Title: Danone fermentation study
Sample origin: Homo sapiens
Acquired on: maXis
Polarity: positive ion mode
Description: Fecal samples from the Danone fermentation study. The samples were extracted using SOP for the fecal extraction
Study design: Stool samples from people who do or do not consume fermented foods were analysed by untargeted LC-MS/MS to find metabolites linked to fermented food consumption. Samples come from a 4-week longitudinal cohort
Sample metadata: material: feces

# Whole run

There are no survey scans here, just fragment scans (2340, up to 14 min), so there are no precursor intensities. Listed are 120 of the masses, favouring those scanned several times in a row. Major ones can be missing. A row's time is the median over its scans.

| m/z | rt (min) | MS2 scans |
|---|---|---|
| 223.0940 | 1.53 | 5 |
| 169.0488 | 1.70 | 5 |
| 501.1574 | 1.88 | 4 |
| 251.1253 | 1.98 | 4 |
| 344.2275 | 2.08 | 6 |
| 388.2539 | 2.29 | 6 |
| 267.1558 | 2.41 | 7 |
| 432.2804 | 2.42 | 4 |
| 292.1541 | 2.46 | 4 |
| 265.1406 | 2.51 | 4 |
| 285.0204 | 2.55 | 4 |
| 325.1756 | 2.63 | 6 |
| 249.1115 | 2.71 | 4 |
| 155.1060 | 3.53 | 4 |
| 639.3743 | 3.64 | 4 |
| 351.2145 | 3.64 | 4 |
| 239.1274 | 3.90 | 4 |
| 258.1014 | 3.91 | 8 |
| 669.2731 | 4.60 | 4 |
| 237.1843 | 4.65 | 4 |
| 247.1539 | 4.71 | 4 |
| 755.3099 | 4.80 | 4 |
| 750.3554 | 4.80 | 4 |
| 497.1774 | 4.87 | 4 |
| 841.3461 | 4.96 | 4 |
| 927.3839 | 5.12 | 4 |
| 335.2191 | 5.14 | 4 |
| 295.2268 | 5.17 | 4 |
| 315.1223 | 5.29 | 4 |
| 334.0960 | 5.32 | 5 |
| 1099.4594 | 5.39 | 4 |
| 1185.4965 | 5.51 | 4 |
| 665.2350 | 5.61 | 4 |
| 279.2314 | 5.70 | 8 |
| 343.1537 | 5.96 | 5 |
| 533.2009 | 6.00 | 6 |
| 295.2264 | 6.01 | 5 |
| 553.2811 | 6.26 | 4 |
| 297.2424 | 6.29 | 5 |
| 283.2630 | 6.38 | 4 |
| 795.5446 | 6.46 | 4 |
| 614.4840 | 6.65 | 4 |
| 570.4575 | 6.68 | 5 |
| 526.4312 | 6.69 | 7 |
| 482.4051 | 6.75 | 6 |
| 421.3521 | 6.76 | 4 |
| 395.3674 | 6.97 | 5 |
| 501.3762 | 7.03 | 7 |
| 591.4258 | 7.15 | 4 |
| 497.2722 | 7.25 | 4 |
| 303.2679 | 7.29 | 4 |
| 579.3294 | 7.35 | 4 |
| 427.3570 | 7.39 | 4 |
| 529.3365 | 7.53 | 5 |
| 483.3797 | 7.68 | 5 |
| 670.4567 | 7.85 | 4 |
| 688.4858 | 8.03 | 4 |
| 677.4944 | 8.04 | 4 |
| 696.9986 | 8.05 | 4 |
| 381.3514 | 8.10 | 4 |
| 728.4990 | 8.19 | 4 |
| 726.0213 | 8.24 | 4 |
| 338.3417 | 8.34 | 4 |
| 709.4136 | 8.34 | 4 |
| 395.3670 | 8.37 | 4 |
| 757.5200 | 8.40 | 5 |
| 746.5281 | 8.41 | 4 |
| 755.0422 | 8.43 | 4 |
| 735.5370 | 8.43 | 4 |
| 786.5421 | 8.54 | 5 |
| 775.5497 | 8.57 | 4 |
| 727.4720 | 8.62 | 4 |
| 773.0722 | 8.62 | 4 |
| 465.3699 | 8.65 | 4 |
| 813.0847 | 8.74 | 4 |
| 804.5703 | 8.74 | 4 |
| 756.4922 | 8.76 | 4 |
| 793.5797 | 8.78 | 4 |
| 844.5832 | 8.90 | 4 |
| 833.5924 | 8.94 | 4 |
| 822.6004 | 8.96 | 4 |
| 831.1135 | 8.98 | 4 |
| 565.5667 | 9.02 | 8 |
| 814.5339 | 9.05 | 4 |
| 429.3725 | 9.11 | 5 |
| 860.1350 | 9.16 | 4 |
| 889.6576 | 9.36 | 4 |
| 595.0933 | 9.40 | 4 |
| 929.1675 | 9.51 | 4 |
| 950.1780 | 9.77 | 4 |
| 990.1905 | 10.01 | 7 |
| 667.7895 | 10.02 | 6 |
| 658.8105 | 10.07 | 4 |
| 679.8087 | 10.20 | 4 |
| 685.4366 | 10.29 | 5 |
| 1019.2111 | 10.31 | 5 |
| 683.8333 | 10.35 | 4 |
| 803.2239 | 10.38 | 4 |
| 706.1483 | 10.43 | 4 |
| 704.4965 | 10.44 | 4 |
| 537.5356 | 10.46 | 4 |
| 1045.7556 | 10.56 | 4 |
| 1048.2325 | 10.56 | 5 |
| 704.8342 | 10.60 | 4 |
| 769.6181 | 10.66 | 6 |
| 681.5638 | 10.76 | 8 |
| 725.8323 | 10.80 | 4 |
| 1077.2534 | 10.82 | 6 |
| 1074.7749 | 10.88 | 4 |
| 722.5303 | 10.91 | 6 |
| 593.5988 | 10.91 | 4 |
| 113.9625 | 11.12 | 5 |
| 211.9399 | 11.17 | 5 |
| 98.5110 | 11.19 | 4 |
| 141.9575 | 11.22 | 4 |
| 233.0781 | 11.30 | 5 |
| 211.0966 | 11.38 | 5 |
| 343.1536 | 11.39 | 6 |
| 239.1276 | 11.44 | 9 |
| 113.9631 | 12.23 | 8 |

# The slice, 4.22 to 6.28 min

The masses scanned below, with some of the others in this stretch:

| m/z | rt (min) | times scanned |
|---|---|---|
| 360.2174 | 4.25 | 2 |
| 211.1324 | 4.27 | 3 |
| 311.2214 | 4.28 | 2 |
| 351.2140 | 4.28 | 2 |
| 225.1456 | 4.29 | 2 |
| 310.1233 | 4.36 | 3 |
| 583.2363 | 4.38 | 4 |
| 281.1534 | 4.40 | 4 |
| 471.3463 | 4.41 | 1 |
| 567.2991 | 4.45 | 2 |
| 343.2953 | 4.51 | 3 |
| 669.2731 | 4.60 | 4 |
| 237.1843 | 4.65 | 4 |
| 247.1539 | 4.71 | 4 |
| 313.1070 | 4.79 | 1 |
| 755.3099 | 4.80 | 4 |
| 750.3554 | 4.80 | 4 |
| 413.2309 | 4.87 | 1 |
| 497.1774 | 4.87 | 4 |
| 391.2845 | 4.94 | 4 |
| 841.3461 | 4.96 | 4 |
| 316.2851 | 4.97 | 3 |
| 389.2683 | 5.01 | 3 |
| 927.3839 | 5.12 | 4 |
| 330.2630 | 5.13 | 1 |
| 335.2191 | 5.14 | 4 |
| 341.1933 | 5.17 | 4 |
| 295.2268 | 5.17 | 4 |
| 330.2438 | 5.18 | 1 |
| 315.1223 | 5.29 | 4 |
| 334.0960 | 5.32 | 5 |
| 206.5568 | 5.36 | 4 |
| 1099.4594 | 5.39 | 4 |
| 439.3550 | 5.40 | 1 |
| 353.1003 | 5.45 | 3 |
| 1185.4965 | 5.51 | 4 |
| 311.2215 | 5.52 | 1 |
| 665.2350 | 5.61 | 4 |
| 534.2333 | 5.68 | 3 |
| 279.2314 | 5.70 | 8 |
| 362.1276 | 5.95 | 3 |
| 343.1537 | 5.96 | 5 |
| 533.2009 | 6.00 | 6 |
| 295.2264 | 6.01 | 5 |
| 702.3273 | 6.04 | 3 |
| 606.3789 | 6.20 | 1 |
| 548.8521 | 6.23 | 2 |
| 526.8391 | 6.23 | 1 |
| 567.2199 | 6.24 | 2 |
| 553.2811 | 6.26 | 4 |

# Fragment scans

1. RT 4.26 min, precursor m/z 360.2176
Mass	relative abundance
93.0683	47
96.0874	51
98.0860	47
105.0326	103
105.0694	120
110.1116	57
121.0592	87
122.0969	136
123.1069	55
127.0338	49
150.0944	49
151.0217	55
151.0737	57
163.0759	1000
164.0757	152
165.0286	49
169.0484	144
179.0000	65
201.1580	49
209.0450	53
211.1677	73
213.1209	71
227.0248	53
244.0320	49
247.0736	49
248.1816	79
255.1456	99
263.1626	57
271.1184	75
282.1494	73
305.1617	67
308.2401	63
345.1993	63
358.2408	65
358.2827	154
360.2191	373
Ion formula probably C21H30NO4+.

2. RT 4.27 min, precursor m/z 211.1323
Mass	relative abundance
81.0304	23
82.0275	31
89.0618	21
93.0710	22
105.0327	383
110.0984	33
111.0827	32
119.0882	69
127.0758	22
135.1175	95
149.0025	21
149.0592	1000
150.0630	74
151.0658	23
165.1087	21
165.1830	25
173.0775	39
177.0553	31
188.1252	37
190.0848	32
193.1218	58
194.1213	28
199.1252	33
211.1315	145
The ion is C12H19O3+. A better scan would help confirm this. Estimated probability 0.97.
Peaks: 211.1315 precursor; 193.1218 C12H17O2+ (H2O lost); 149.0592 C9H9O2+; 105.0327 C7H5O+

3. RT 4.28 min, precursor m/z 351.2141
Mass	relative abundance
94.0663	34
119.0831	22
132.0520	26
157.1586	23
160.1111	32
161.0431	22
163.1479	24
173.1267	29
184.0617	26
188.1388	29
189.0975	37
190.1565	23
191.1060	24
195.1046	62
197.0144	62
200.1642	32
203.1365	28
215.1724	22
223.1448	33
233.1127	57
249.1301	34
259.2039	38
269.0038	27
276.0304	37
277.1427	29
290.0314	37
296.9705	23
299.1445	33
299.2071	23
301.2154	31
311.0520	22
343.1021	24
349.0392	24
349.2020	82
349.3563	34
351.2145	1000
Ion formula probably C20H31O5+. A better scan would help confirm this.

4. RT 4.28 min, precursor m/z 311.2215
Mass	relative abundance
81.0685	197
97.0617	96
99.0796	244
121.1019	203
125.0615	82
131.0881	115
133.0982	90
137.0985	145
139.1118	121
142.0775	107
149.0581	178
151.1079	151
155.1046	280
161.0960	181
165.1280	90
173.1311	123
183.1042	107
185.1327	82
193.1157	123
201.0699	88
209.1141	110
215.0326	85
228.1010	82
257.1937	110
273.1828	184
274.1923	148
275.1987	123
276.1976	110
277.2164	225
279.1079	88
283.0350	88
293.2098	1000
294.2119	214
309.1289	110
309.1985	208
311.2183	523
Precursor loses H2O to 293.2098, 2 H2O to 275.1987. Ranked ion formulas (unconfirmed): C18H31O4+, score 0.95. If C18H31O4+: fragment formulas: 293.2098 C18H29O3+, 275.1987 C18H27O2+, 161.0960 C11H13O+, 139.1118 C9H15O+, 99.0796 C6H11O+.

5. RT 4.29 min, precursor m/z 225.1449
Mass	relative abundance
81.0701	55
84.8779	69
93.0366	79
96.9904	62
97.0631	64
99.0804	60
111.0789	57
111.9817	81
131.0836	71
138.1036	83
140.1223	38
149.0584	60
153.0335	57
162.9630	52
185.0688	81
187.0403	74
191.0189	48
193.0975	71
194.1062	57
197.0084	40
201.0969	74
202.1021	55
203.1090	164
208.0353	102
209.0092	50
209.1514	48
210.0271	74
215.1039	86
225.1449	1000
Small ions: 99.0804 C6H11O+.

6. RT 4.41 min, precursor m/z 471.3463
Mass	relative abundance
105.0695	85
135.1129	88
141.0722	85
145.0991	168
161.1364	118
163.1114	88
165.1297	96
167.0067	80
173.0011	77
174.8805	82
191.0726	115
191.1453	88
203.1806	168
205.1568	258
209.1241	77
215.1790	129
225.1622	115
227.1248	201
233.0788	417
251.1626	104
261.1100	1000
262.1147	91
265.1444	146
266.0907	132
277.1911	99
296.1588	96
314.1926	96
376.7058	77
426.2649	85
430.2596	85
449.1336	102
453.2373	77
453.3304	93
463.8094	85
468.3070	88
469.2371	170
The ion is C30H47O4+. Estimated probability 0.99.
Structure candidates, most likely first: 0.26 euscaphic acid, CC1CCC2(C(=O)O)CCC3(C)C(=CCC4C5(C)CC(O)C(O)C(C)(C)C5CCC43C)C2C1(C)O as [M+H-H2O]+; 0.06 Gypsogenin, CC1(C)CCC2(C(=O)O)CCC3(C)C(=CCC4C5(C)CCC(O)C(C)(C=O)C5CCC43C)C2C1 as [M+H]+; 0.04 Asiatic Acid, CC1CCC2(C(=O)O)CCC3(C)C(=CCC4C5(C)CC(O)C(O)C(C)(CO)C5CCC43C)C2C1C as [M+H-H2O]+; 0.04 bayogenin, CC1(C)CCC2(C(=O)O)CCC3(C)C(=CCC4C5(C)CC(O)C(O)C(C)(CO)C5CCC43C)C2C1 as [M+H-H2O]+; 0.60 not listed
Peaks: 261.1100 C15H17O4+; 251.1626 C15H23O3+; 233.0788 C13H13O4+; 225.1622 C17H21+; 215.1790 C16H23+; 205.1568 C14H21O+; 163.1114 C11H15O+; 105.0695 C8H9+

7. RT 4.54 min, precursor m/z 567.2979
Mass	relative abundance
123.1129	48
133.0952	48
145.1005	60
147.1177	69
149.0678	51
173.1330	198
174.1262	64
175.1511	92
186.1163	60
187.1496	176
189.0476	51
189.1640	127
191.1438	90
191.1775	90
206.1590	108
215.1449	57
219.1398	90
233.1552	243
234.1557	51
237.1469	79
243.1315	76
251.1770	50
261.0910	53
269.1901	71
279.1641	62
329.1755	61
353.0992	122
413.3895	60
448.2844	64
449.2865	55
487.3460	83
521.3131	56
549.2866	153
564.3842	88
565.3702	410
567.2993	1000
Precursor loses H2O to 549.2866. Small ions: 145.1005 C11H13+.

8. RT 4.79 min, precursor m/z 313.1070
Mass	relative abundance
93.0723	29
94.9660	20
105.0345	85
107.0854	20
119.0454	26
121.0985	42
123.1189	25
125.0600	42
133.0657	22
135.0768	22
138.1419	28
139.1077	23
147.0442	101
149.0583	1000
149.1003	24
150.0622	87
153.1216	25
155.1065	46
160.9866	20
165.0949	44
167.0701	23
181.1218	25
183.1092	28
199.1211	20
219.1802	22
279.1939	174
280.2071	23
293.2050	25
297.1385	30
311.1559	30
The ion is C18H17O5+. Estimated probability 0.95.
Peaks: 149.0583 C9H9O2+; 147.0442 C9H7O2+; 125.0600 C7H9O2+

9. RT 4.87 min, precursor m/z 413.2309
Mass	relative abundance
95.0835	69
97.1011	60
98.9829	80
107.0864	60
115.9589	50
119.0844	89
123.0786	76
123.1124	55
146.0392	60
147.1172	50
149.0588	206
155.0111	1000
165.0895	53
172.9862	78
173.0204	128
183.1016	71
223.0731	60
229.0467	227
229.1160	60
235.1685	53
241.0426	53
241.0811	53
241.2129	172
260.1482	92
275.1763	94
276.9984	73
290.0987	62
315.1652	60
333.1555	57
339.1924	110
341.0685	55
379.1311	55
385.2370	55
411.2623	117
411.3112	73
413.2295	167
Small ions: 147.1172 C11H15+, 119.0844 C9H11+, 97.1011 C7H13+.

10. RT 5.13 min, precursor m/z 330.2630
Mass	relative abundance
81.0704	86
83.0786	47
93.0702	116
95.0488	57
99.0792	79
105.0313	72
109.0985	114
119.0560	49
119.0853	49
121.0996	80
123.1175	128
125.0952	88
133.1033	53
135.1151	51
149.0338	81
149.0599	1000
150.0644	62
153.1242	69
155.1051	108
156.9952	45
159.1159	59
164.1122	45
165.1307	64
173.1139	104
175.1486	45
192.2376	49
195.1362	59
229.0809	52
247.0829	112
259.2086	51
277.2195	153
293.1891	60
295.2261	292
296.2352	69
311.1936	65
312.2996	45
The ion is C18H36NO4+. Estimated probability 0.93.
Peaks: 295.2261 C18H31O3+ (H2O + NH3 lost); 159.1159 C12H15+; 155.1051 C9H15O2+; 149.0599 C9H9O2+; 125.0952 C8H13O+; 119.0853 C9H11+; 99.0792 C6H11O+; 95.0488 C6H7O+; 93.0702 C7H9+; 81.0704 C6H9+

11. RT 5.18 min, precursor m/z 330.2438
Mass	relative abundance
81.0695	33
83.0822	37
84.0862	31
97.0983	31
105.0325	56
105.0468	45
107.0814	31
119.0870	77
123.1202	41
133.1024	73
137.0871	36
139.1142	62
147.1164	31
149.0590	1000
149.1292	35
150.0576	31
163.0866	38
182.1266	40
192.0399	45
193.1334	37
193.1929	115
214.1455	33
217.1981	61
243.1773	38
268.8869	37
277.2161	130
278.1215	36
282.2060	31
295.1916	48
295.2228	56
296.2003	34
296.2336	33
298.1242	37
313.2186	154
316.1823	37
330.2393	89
Ranked ion formulas (unconfirmed): C21H32NO2+, score 0.45.

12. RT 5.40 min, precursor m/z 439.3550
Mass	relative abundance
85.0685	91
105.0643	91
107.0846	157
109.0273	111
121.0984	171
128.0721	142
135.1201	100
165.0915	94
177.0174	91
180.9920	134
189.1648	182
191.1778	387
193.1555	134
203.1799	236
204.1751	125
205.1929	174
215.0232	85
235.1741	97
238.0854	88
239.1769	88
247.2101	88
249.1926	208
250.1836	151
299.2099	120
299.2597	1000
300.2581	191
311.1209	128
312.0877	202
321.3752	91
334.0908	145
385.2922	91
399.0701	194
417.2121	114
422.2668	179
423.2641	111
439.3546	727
The ion is C30H47O2+. A better scan would help confirm this. Some main peaks are unassigned, so the spectrum may be mixed.

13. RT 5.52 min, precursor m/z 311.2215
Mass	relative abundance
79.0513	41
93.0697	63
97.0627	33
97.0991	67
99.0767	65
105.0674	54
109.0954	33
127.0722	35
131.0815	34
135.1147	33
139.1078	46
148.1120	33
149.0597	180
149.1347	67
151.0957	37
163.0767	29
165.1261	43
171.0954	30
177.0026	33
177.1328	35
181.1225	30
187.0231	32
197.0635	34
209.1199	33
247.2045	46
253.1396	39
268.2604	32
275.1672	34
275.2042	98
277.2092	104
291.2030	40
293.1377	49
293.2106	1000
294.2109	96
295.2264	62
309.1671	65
C18H31O4+; most likely C18H30O4 as [M+H]+. No structure assigned. Estimated probability 0.98.
Peaks: 293.2106 C18H29O3+ (H2O lost); 247.2045 C17H27O+ (CH2O2 + H2O lost); 165.1261 C11H17O+; 149.0597 C9H9O2+; 93.0697 C7H9+

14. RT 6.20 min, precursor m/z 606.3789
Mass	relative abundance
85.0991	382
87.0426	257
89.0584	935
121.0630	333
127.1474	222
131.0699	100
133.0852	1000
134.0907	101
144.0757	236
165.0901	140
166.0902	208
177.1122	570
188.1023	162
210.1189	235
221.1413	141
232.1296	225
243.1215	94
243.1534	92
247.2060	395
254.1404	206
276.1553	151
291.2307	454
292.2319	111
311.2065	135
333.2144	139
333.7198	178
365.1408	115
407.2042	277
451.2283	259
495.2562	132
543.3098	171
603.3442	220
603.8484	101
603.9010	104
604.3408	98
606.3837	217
Small ions: 144.0757 C5H10N3O2+, 131.0699 C6H11O3+, 127.1474 C9H19+.

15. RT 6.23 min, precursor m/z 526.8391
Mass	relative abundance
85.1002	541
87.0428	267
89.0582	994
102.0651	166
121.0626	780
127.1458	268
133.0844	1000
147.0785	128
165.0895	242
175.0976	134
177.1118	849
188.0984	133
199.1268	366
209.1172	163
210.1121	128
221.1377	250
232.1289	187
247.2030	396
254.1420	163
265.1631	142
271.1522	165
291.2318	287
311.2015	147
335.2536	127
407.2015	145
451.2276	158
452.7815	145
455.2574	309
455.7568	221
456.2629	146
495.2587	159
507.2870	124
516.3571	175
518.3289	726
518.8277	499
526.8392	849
Small ions: 102.0651 C3H8N3O+, 85.1002 C6H13+.

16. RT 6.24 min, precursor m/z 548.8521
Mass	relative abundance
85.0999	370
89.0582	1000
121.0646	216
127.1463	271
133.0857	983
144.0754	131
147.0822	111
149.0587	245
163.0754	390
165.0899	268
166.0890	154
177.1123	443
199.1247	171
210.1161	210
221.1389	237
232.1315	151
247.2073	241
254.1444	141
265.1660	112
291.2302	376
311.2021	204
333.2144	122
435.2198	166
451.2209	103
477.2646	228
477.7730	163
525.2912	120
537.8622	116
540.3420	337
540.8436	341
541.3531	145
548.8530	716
Small ions: 144.0754 C5H10N3O2+, 133.0857 C6H13O3+, 121.0646 C8H9O+. Possible markers: 133.0857 (polyethylene glycol unit).

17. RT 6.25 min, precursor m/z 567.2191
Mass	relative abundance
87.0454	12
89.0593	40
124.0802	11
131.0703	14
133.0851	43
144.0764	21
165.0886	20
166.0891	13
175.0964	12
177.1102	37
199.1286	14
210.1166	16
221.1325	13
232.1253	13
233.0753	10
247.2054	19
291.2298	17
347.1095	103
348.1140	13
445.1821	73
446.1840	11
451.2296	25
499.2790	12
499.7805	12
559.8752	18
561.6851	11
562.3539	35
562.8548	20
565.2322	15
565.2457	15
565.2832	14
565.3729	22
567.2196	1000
Tentatively 10-Deacetylbaccatin III, CC(=O)OC12COC1CC(O)C1(C)C(=O)C(O)C3=C(C)C(O)CC(O)(C(OC(=O)c4ccccc4)C21)C3(C)C or a related isomer (C29H36O10, [M+Na]+). Estimated probability 0.52.
Structure candidates for C29H36O10 [M+Na]+, most likely first: 0.50 10-Deacetylbaccatin III, CC(=O)OC12COC1CC(O)C1(C)C(=O)C(O)C3=C(C)C(O)CC(O)(C(OC(=O)c4ccccc4)C21)C3(C)C; 0.05 C=C(C)C12OC3(C)OC1C1C(O)C(C)(O)C(O)C4(O)C(O)C(C)=CC4C1(O3)C(C)C2OC(=O)c1ccccc1; 0.45 not listed
Peaks: 567.2196 precursor; 247.2054 C17H27O+; 221.1325 C17H17+; 199.1286 C9H20NaO3+; 175.0964 C8H15O4+; 165.0886 C8H14NaO2+; 133.0851 C6H13O3+; 131.0703 C6H11O3+; 89.0593 C4H9O2+

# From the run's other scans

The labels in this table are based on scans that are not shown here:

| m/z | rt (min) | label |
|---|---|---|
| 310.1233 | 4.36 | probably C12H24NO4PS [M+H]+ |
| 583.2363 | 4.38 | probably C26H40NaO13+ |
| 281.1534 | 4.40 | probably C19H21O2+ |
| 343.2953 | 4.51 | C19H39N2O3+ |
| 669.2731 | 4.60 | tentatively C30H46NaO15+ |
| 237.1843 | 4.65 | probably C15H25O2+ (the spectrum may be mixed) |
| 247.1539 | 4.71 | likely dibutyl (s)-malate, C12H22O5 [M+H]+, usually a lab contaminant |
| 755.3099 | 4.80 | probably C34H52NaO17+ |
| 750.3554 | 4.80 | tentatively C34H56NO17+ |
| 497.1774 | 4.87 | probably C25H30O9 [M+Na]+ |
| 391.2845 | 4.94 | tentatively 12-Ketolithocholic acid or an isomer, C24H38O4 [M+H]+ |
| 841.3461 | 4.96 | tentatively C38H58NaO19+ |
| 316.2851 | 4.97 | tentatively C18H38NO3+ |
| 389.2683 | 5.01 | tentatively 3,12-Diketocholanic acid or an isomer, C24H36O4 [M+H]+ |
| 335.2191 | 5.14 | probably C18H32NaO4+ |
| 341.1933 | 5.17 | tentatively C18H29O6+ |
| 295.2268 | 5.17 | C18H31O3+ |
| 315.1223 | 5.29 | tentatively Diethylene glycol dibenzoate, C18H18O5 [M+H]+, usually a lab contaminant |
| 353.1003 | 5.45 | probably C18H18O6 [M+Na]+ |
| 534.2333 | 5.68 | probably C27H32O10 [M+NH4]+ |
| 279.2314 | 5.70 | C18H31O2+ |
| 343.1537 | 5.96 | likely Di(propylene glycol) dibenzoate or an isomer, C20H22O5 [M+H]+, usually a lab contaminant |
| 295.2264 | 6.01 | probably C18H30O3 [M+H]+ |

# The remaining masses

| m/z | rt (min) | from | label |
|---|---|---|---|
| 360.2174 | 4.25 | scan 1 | tentatively C21H30NO4+ |
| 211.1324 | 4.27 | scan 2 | probably C12H19O3+ |
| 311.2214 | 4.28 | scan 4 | unlabelled |
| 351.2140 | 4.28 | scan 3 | tentatively C20H31O5+ |
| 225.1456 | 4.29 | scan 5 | unlabelled |
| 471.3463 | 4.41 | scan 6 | C30H47O4+ |
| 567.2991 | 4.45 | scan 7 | unlabelled |
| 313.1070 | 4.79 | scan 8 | C18H17O5+ |
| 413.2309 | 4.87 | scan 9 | unlabelled |
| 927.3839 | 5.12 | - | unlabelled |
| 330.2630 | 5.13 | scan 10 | C18H36NO4+ |
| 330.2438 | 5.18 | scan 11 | unlabelled |
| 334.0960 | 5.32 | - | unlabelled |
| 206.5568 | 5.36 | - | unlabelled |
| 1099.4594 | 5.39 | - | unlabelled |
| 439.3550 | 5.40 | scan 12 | probably C30H47O2+ (the spectrum may be mixed) |
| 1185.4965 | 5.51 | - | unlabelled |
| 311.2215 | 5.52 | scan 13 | probably C18H30O4 [M+H]+ |
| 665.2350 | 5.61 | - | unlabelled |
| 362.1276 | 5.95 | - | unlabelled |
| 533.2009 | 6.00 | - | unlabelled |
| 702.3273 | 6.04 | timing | probably [2M+NH4]+ of the molecule that gives 343.1537 (likely Di(propylene glycol) dibenzoate or an isomer), usually a lab contaminant |
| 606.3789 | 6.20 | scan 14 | unlabelled |
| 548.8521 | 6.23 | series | probably an ethoxylated polymer, in a series with steps of C2H4O |
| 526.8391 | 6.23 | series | probably an ethoxylated polymer, in a series with steps of C2H4O |
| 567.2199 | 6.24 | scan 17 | tentatively 10-Deacetylbaccatin III or an isomer, C29H36O10 [M+Na]+ |
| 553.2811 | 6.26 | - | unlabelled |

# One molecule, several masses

- At 5.96 min, 2 masses probably come from one molecule, likely Di(propylene glycol) dibenzoate or an isomer (C20H22O5), usually a lab contaminant: 343.1537 [M+H]+ and 702.3273 [2M+NH4]+.